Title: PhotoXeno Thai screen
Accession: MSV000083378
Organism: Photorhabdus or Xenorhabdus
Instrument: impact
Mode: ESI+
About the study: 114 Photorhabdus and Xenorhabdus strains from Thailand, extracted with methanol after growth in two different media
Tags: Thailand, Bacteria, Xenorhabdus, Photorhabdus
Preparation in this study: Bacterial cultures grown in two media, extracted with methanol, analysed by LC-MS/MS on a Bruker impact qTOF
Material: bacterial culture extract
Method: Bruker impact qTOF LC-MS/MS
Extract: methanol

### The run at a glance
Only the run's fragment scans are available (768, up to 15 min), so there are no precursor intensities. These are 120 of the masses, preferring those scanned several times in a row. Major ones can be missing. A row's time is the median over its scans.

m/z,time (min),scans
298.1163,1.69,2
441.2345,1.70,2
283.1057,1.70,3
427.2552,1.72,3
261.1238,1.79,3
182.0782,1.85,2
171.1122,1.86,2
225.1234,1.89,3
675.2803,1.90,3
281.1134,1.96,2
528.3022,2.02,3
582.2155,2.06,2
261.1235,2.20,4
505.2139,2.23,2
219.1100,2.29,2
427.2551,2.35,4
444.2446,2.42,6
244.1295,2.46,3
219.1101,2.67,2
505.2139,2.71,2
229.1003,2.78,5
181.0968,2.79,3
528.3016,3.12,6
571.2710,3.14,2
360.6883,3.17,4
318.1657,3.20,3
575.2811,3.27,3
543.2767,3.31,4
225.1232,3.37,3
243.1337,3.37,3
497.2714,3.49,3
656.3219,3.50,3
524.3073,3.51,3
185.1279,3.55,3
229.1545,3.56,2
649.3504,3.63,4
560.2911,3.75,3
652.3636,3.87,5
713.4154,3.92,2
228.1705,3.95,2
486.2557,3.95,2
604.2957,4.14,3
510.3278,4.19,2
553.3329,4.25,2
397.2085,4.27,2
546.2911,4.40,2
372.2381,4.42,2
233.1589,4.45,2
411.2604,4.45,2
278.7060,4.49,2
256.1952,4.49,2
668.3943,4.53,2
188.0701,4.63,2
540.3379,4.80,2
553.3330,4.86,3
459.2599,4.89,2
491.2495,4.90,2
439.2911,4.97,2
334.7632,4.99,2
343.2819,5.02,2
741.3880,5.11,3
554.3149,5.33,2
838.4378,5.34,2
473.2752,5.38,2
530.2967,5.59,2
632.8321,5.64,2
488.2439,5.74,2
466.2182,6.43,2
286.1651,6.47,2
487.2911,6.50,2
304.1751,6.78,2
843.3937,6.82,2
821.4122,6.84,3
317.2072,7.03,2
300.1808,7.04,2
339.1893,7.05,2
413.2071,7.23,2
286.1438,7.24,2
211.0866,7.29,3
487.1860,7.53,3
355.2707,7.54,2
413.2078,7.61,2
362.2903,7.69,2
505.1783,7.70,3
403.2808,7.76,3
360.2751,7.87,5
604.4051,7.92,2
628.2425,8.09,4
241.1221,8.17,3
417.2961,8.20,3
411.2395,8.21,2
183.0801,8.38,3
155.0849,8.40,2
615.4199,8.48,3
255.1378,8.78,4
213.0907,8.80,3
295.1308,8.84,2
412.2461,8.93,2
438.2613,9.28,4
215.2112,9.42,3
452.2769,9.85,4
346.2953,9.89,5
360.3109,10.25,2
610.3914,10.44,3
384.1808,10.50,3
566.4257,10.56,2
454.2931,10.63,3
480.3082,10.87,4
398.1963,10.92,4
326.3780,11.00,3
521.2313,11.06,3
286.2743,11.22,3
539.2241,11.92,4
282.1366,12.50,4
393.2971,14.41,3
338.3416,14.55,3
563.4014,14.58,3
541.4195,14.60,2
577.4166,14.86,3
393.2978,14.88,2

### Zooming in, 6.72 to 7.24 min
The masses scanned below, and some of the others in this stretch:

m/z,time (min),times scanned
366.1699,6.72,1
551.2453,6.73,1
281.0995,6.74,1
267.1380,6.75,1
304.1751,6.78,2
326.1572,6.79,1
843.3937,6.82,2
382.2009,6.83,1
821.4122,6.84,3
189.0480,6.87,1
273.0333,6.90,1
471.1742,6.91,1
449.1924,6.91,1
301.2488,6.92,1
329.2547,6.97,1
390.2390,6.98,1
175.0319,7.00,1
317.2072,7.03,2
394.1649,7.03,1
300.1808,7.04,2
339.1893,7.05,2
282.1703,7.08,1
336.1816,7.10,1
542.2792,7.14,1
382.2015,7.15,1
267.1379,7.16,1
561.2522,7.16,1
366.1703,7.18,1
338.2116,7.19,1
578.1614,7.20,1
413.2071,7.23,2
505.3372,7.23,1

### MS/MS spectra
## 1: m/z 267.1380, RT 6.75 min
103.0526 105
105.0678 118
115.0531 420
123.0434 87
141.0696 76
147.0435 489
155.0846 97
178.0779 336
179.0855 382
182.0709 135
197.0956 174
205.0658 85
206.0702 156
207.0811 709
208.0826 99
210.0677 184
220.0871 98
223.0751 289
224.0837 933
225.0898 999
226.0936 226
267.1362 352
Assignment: Probably not a sample metabolite as such: calcium adduct ion, CaC15H24Na+. Estimated probability 0.63.

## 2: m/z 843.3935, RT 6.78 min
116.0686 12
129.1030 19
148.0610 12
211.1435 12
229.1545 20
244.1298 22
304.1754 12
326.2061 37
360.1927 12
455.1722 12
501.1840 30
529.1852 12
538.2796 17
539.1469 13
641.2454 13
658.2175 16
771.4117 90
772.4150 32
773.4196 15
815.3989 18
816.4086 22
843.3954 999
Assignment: Ion C41H56N8NaO10+, likely [M+Na]+ of C41H56N8O10; structure open. This ion alone may not settle the call. Estimated probability 0.75.
Peaks: 129.1030: C6H13N2O+; 658.2175: C30H33N7NaO9+; 815.3989: C40H56N8NaO9+ (loss of CO); 843.3954: precursor

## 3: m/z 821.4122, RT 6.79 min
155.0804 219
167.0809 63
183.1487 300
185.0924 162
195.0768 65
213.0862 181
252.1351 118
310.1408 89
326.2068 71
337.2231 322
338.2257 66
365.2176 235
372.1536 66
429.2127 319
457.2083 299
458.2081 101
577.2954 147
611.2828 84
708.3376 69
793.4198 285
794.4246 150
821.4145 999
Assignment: Comes out with scan 2, and the two masses fit one molecule, C41H56N8O10, as [M+Na]+ there and [M+H]+ here. So this ion is probably C41H57N8O10+.
Peaks: 155.0804: C7H11N2O2+; 167.0809: C8H11N2O2+; 183.1487: C10H19N2O+; 185.0924: C8H13N2O3+; 195.0768: C9H11N2O3+; 793.4198: C40H57N8O9+ (loss of CO); 821.4145: precursor

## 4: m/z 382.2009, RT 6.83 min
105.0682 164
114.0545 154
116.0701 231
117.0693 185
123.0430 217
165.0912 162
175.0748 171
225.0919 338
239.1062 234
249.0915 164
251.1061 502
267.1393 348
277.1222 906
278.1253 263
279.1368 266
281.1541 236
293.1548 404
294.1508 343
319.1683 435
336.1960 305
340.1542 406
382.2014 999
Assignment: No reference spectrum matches. Candidate ion formulas, none certain: C23H28NO4+, score 0.64; C20H32NO4S+, score 0.18. If C23H28NO4+: assigned ions: 340.1542 C20H22NO4+, 336.1960 C22H26NO2+, 319.1683 C22H23O2+, 293.1548 C20H21O2+, 281.1541 C19H21O2+, 279.1368 C19H19O2+, 277.1222 C19H17O2+, 267.1393 C18H19O2+, 251.1061 C17H15O2+, 249.0915 C17H13O2+, 239.1062 C16H15O2+, 225.0919 C15H13O2+, 175.0748 C11H11O2+, 165.0912 C10H13O2+, 123.0430 C7H7O2+, 117.0693 C9H9+, 116.0701 C5H10NO2+, 114.0545 C5H8NO2+, 105.0682 C8H9+. Neutral losses: C3H6 to 340.1542, CH2O2 to 336.1960.

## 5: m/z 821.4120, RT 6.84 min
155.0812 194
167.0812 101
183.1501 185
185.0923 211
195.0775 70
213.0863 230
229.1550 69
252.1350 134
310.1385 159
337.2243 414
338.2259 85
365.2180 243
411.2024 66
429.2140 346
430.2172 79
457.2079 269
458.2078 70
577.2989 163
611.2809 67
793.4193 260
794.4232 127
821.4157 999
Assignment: Elutes with scan 2, and the two masses fit one molecule, C41H56N8O10, as [M+Na]+ there and [M+H]+ here. The ion is then C41H57N8O10+.
Peaks: 155.0812: C7H11N2O2+; 167.0812: C8H11N2O2+; 183.1501: C10H19N2O+; 185.0923: C8H13N2O3+; 793.4193: C40H57N8O9+ (loss of CO); 821.4157: precursor

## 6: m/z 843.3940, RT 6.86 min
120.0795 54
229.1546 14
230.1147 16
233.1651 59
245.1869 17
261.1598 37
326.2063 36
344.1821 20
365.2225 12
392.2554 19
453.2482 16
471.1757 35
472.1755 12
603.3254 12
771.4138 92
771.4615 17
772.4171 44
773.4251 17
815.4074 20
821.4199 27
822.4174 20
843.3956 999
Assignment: Ion C41H56N8NaO10+, likely [M+Na]+ of C41H56N8O10; structure open. This ion alone may not settle the call. Estimated probability 0.74.
Peaks: 233.1651: C14H21N2O+; 815.4074: C40H56N8NaO9+ (loss of CO); 843.3956: precursor

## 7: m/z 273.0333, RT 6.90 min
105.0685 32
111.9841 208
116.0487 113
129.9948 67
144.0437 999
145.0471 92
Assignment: [M+H]+ of C13H8N2O3S, probably Indolokine A5, O=C(O)c1csc(C(=O)c2c[nH]c3ccccc23)n1. Estimated probability 0.74. Likely class: Indoles and derivatives.
Possible structures for C13H8N2O3S [M+H]+ (probability): Indolokine A5, O=C(O)c1csc(C(=O)c2c[nH]c3ccccc23)n1 74%; 1H-indole-3-carbonyl 1,3-thiazole-4-carboxylate, O=C(OC(=O)c1c[nH]c2ccccc12)c1cscn1 3%; none of these 23%
Peaks: 111.9841: C4H2NOS+; 116.0487: C8H6N+ (piece *c1c[nH]c2ccccc12); 129.9948: C4H4NO2S+ (piece *c1nc(C(=O)O)cs1); 144.0437: C9H6NO+ (piece *C(=O)c1c[nH]c2ccccc12)

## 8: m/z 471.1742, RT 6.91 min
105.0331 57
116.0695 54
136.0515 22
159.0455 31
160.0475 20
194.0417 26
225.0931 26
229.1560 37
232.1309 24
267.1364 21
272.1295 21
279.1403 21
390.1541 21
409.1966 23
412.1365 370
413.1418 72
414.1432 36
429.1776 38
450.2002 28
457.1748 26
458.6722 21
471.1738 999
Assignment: [M+Na]+ of C22H28N2O8; best candidate, uncertain: CC(=O)NC1CC(=O)OC1C(O)C(=O)NC(CC(C)C)C1Cc2cccc(O)c2C(=O)O1. A better scan would help confirm this. Estimated probability 0.50.
Possible structures for C22H28N2O8 [M+Na]+ (probability): CC(=O)NC1CC(=O)OC1C(O)C(=O)NC(CC(C)C)C1Cc2cccc(O)c2C(=O)O1 50%; none of these 50%
Peaks: 105.0331: C7H5O+; 116.0695: C5H10NO2+; 225.0931: C8H17O7+; 279.1403: C12H23O7+; 471.1738: precursor

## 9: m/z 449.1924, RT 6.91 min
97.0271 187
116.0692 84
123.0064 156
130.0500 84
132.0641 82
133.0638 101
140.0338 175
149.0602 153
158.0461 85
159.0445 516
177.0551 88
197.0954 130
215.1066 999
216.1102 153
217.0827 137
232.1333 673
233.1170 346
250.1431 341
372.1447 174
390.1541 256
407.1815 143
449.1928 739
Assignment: Comes out with scan 8, and the two masses fit one molecule, C22H28N2O8, as [M+Na]+ there and [M+H]+ here. [M+H]+ of C22H28N2O8; a weak lead is CC(=O)NC1CC(=O)OC1C(O)C(=O)NC(CC(C)C)C1Cc2cccc(O)c2C(=O)O1 or something close to it. Estimated probability 0.52.
Possible structures for C22H28N2O8 [M+H]+ (probability): CC(=O)NC1CC(=O)OC1C(O)C(=O)NC(CC(C)C)C1Cc2cccc(O)c2C(=O)O1 42%; none of these 58%
Peaks: 97.0271: C5H5O2+; 116.0692: C5H10NO2+; 130.0500: C5H8NO3+; 132.0641: C5H10NO3+; 133.0638: C9H9O+; 140.0338: C6H6NO3+; 149.0602: C9H9O2+; 159.0445: C10H7O2+; 177.0551: C10H9O3+; 197.0954: C14H13O+; 215.1066: C14H15O2+; 232.1333: C14H18NO2+; 233.1170: C14H17O3+; 250.1431: C14H20NO3+; 372.1447: C20H22NO6+ (loss of C2H7NO2); 390.1541: C20H24NO7+ (loss of C2H5NO); 407.1815: C20H27N2O7+ (loss of C2H2O); 449.1928: precursor

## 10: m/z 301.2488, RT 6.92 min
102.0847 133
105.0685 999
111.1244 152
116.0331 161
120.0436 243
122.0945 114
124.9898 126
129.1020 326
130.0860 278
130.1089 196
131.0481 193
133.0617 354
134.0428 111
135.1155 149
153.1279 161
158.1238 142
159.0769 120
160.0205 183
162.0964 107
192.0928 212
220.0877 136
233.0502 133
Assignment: Ion formula probably C16H33N2O3+. A better scan would help confirm this. Estimated probability 0.71.
Possible structures for C16H32N2O3 [M+H]+ (probability): Lys-C10:0, CCCCCCCCCC(=O)NC(CCCCN)C(=O)O 23%; none of these 77%
Peaks: 105.0685: C8H9+; 116.0331: C4H6NO3+; 120.0436: C7H6NO+; 122.0945: C8H12N+; 129.1020: C6H13N2O+; 130.0860: C6H12NO2+; 131.0481: C9H7O+; 133.0617: C4H9N2O3+; 135.1155: C10H15+; 153.1279: C10H17O+; 159.0769: C6H11N2O3+

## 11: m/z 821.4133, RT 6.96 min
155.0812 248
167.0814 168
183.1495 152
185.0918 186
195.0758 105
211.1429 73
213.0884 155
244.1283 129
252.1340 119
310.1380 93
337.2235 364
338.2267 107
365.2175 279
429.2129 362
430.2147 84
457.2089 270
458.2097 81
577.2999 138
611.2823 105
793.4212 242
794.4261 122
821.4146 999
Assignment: Elutes with scan 2, and the two masses fit one molecule, C41H56N8O10, as [M+Na]+ there and [M+H]+ here. So this ion is probably C41H57N8O10+.
Peaks: 155.0812: C7H11N2O2+; 167.0814: C8H11N2O2+; 183.1495: C10H19N2O+; 185.0918: C8H13N2O3+; 195.0758: C9H11N2O3+; 211.1429: C11H19N2O2+; 793.4212: C40H57N8O9+ (loss of CO); 821.4146: precursor

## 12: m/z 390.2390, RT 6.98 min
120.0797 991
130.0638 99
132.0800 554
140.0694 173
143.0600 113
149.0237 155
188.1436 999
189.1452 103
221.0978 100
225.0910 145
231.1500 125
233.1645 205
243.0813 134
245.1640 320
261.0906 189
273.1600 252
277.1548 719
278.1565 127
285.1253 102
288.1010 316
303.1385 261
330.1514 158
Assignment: Ion formula probably C21H32N3O4+. A better scan would help confirm this. Estimated probability 0.75.
Peaks: 130.0638: C9H8N+; 132.0800: C9H10N+; 140.0694: C7H10NO2+; 143.0600: C9H7N2+; 149.0237: C8H5O3+; 188.1436: C13H18N+; 231.1500: C14H19N2O+; 233.1645: C14H21N2O+; 245.1640: C15H21N2O+; 273.1600: C16H21N2O2+

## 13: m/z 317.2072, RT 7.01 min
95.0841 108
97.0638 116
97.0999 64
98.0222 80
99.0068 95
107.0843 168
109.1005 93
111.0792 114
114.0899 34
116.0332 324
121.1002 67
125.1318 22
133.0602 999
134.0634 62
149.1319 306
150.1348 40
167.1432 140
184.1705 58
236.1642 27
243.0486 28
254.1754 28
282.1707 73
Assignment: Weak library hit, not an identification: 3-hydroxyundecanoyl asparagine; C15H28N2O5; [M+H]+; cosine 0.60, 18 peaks. Candidate ion formulas, none certain: C15H29N2O5+, score 0.10. Low-mass fragments fit 116.0332 C4H6NO3+, 97.0999 C7H13+.

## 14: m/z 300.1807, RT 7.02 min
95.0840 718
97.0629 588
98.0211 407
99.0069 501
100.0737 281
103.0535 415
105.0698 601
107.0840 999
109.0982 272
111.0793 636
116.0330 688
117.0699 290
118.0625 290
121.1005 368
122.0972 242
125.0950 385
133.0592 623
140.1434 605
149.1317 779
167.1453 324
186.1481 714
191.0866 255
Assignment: Ion formula probably C15H26NO5+. A better scan would help confirm this. Estimated probability 0.74.
Peaks: 95.0840: C7H11+; 97.0629: C6H9O+; 99.0069: C4H3O3+; 100.0737: C5H10NO+; 103.0535: C8H7+; 105.0698: C8H9+; 107.0840: C8H11+; 111.0793: C7H11O+; 116.0330: C4H6NO3+; 117.0699: C9H9+; 121.1005: C9H13+; 122.0972: C8H12N+; 125.0950: C8H13O+; 140.1434: C9H18N+; 149.1317: C11H17+; 186.1481: C10H20NO2+

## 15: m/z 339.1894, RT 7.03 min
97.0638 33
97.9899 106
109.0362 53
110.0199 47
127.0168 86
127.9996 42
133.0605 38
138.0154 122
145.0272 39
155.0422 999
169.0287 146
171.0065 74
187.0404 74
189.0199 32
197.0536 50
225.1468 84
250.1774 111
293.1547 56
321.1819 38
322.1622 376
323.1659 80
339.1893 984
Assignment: Ion C15H28N2NaO5+, likely [M+Na]+ of C15H28N2O5; structure open. A better scan would help confirm this. Estimated probability 0.82.
Possible structures for C15H28N2O5 [M+Na]+ (probability): 3-hydroxyundecanoyl asparagine, CCCCCCCCC(O)CC(=O)NC(CC(N)=O)C(=O)O (in silico) 10%; none of these 90%
Peaks: 109.0362: C3H6N2NaO+; 110.0199: C3H5NNaO2+; 138.0154: C4H5NNaO3+; 155.0422: C4H8N2NaO3+; 197.0536: C6H10N2NaO4+; 322.1622: C15H25NNaO5+ (loss of NH3); 339.1893: precursor

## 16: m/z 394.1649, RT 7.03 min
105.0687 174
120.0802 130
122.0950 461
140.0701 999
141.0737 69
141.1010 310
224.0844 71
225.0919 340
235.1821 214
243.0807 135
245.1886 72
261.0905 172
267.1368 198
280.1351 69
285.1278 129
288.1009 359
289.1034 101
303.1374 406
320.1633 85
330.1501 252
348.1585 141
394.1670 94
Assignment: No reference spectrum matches. Formula: undetermined. Neutral losses: CH2O2 to 348.1585, CH2O2 + H2O to 330.1501.

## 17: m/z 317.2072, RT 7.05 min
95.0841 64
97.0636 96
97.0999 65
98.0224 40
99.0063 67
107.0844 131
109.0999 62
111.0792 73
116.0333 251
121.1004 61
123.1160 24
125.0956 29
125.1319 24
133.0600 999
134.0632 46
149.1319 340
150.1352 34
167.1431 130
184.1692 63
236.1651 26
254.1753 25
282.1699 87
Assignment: Appears at about the same time as scan 15, and together they fit one molecule, C15H28N2O5, as [M+Na]+ there and [M+H]+ here. Without that clue: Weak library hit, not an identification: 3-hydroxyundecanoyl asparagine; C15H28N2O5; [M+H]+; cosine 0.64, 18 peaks. Candidate ion formulas, none certain: C15H29N2O5+, score 0.58. Top candidate: [M+H]+ of C15H28N2O5. If C15H29N2O5+: assigned product ions: 282.1699 C15H24NO4+, 184.1692 C11H22NO+, 167.1431 C11H19O+, 149.1319 C11H17+, 133.0600 C4H9N2O3+, 121.1004 C9H13+, 116.0333 C4H6NO3+, 111.0792 C7H11O+, 109.0999 C8H13+, 107.0844 C8H11+, 99.0063 C4H3O3+, 97.0999 C7H13+, 97.0636 C6H9O+, 95.0841 C7H11+.

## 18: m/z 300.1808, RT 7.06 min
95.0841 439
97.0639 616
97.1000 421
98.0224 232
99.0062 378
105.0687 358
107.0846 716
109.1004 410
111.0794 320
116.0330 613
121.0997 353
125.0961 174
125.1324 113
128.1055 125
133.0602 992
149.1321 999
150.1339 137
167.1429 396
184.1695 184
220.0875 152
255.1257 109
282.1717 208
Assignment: Ion formula probably C15H26NO5+. A better scan would help confirm this. Estimated probability 0.71.
Peaks: 95.0841: C7H11+; 97.0639: C6H9O+; 97.1000: C7H13+; 98.0224: C4H4NO2+; 99.0062: C4H3O3+; 105.0687: C8H9+; 107.0846: C8H11+; 109.1004: C8H13+; 111.0794: C7H11O+; 116.0330: C4H6NO3+; 121.0997: C9H13+; 125.0961: C8H13O+; 125.1324: C9H17+; 128.1055: C7H14NO+; 149.1321: C11H17+; 167.1429: C11H19O+; 184.1695: C11H22NO+

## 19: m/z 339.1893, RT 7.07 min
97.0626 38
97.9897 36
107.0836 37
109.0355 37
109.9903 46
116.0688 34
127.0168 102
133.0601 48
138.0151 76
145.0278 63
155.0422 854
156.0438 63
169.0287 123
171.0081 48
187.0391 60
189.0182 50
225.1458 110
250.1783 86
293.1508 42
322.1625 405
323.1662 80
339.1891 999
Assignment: Ion formula probably C15H28N2NaO5+. A better scan would help confirm this. Estimated probability 0.73.
Possible structures for C15H28N2O5 [M+Na]+ (probability): 3-hydroxyundecanoyl asparagine, CCCCCCCCC(O)CC(=O)NC(CC(N)=O)C(=O)O (in silico) 7%; 4-amino-2-(decoxycarbonylamino)-4-oxobutanoic acid, CCCCCCCCCCOC(=O)NC(CC(N)=O)C(=O)O 6%; none of these 87%
Peaks: 109.0355: C3H6N2NaO+; 138.0151: C4H5NNaO3+; 145.0278: C9H5O2+; 155.0422: C4H8N2NaO3+; 322.1625: C15H25NNaO5+ (loss of NH3); 339.1891: precursor

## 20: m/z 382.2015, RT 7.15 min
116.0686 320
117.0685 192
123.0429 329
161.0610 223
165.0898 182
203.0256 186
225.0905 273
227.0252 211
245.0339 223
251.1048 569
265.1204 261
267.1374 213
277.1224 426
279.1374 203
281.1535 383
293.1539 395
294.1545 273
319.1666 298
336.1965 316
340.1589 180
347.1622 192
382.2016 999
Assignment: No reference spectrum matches. Formula: undetermined. Neutral losses: H2O + NH3 to 347.1622, CH2O2 to 336.1965. Low-mass fragments fit 116.0686 C5H10NO2+.

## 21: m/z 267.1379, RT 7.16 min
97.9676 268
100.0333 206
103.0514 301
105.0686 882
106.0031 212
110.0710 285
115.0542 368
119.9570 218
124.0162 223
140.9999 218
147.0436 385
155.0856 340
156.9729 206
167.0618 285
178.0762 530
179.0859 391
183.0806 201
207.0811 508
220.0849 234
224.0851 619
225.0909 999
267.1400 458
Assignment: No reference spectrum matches. Candidate ion formulas, none certain: C15H23O2S+, score 0.11. Neutral losses: C3H6 to 225.0909.

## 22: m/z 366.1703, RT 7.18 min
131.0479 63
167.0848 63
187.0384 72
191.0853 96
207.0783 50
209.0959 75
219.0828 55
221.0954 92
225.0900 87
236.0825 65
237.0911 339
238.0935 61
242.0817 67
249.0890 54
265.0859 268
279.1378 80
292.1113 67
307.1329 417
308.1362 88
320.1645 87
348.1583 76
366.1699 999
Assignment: Ion formula probably C22H24NO4+. Estimated probability 0.81.
Peaks: 131.0479: C9H7O+; 167.0848: C13H11+; 187.0384: C11H7O3+; 191.0853: C15H11+; 207.0783: C15H11O+; 209.0959: C15H13O+; 221.0954: C16H13O+; 225.0900: C15H13O2+; 237.0911: C16H13O2+; 242.0817: C14H12NO3+; 249.0890: C17H13O2+; 265.0859: C17H13O3+; 279.1378: C19H19O2+ (loss of C3H5NO2); 307.1329: C20H19O3+ (loss of C2H5NO); 320.1645: C21H22NO2+ (loss of CH2O2); 348.1583: C22H22NO3+ (loss of H2O); 366.1699: precursor

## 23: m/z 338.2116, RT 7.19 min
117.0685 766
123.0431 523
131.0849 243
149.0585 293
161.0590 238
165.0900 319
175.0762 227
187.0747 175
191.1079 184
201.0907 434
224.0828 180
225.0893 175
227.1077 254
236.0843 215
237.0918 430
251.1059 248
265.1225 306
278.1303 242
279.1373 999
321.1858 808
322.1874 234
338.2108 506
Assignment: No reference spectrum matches. Candidate ion formulas, none certain: C22H28NO2+, score 0.74. Top candidate: [M+H]+ of C22H27NO2. If C22H28NO2+: fragments: 321.1858 C22H25O2+, 279.1373 C19H19O2+, 265.1225 C18H17O2+, 251.1059 C17H15O2+, 237.0918 C16H13O2+, 227.1077 C15H15O2+, 225.0893 C15H13O2+, 201.0907 C13H13O2+, 187.0747 C12H11O2+, 175.0762 C11H11O2+, 165.0900 C10H13O2+, 161.0590 C10H9O2+, 149.0585 C9H9O2+, 131.0849 C10H11+, 123.0431 C7H7O2+, 117.0685 C9H9+. Neutral losses: NH3 to 321.1858, C3H9N to 279.1373.

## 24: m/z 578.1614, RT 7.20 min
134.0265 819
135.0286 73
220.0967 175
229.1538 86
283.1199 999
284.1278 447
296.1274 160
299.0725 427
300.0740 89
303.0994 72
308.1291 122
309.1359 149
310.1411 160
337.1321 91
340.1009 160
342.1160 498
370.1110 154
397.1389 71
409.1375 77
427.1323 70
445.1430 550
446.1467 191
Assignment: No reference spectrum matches. Candidate ion formulas, none certain: C22H32N3O13S+, score 0.15.

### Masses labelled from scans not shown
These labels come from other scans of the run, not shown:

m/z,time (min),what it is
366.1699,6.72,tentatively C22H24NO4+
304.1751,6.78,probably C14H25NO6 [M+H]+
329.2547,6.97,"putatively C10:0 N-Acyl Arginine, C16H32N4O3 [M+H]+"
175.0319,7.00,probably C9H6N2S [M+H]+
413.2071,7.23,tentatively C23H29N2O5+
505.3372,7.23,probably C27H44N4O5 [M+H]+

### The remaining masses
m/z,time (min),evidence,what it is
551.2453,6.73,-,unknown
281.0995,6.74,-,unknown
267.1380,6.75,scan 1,probably a calcium adduct ion
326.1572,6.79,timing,probably [M+Na]+ of the molecule that gives 304.1751 (C14H25NO6)
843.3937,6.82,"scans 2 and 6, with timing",probably [M+Na]+ of the molecule that gives 821.4122 (C41H56N8O10)
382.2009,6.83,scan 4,unknown
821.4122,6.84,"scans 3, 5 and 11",probably C41H56N8O10 [M+H]+
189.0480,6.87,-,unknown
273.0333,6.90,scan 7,"likely Indolokine A5, C13H8N2O3S [M+H]+"
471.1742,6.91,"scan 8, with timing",probably [M+Na]+ of the molecule that gives 449.1924 (C22H28N2O8)
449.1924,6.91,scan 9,"tentatively CC(=O)NC1CC(=O)OC1C(O)C(=O)NC(CC(C)C)C1Cc2cccc(O)c2C(=O)O1 or an isomer, C22H28N2O8 [M+H]+"
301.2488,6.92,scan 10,tentatively C16H33N2O3+
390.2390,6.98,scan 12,tentatively C21H32N3O4+
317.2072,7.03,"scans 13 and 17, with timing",probably [M+H]+ of the molecule that gives 339.1893 (C15H28N2O5)
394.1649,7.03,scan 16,unknown
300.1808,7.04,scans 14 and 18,tentatively C15H26NO5+
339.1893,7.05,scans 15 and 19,probably C15H28N2O5 [M+Na]+
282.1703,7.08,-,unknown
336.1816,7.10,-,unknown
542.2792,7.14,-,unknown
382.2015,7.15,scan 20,unknown
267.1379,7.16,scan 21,unknown
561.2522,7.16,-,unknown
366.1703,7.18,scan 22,tentatively C22H24NO4+
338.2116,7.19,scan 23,unknown
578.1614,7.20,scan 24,unknown

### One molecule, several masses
- At 6.78 min, 2 masses probably come from one molecule, C14H25NO6: 304.1751 [M+H]+ and 326.1572 [M+Na]+.
- At 6.84 min, 2 masses probably come from one molecule, C41H56N8O10: 821.4122 [M+H]+ and 843.3937 [M+Na]+.
- At 6.91 min, 2 masses probably come from one molecule, tentatively CC(=O)NC1CC(=O)OC1C(O)C(=O)NC(CC(C)C)C1Cc2cccc(O)c2C(=O)O1 or an isomer (C22H28N2O8): 449.1924 [M+H]+ and 471.1742 [M+Na]+.
- At 7.05 min, 2 masses probably come from one molecule, C15H28N2O5: 339.1893 [M+Na]+ and 317.2072 [M+H]+.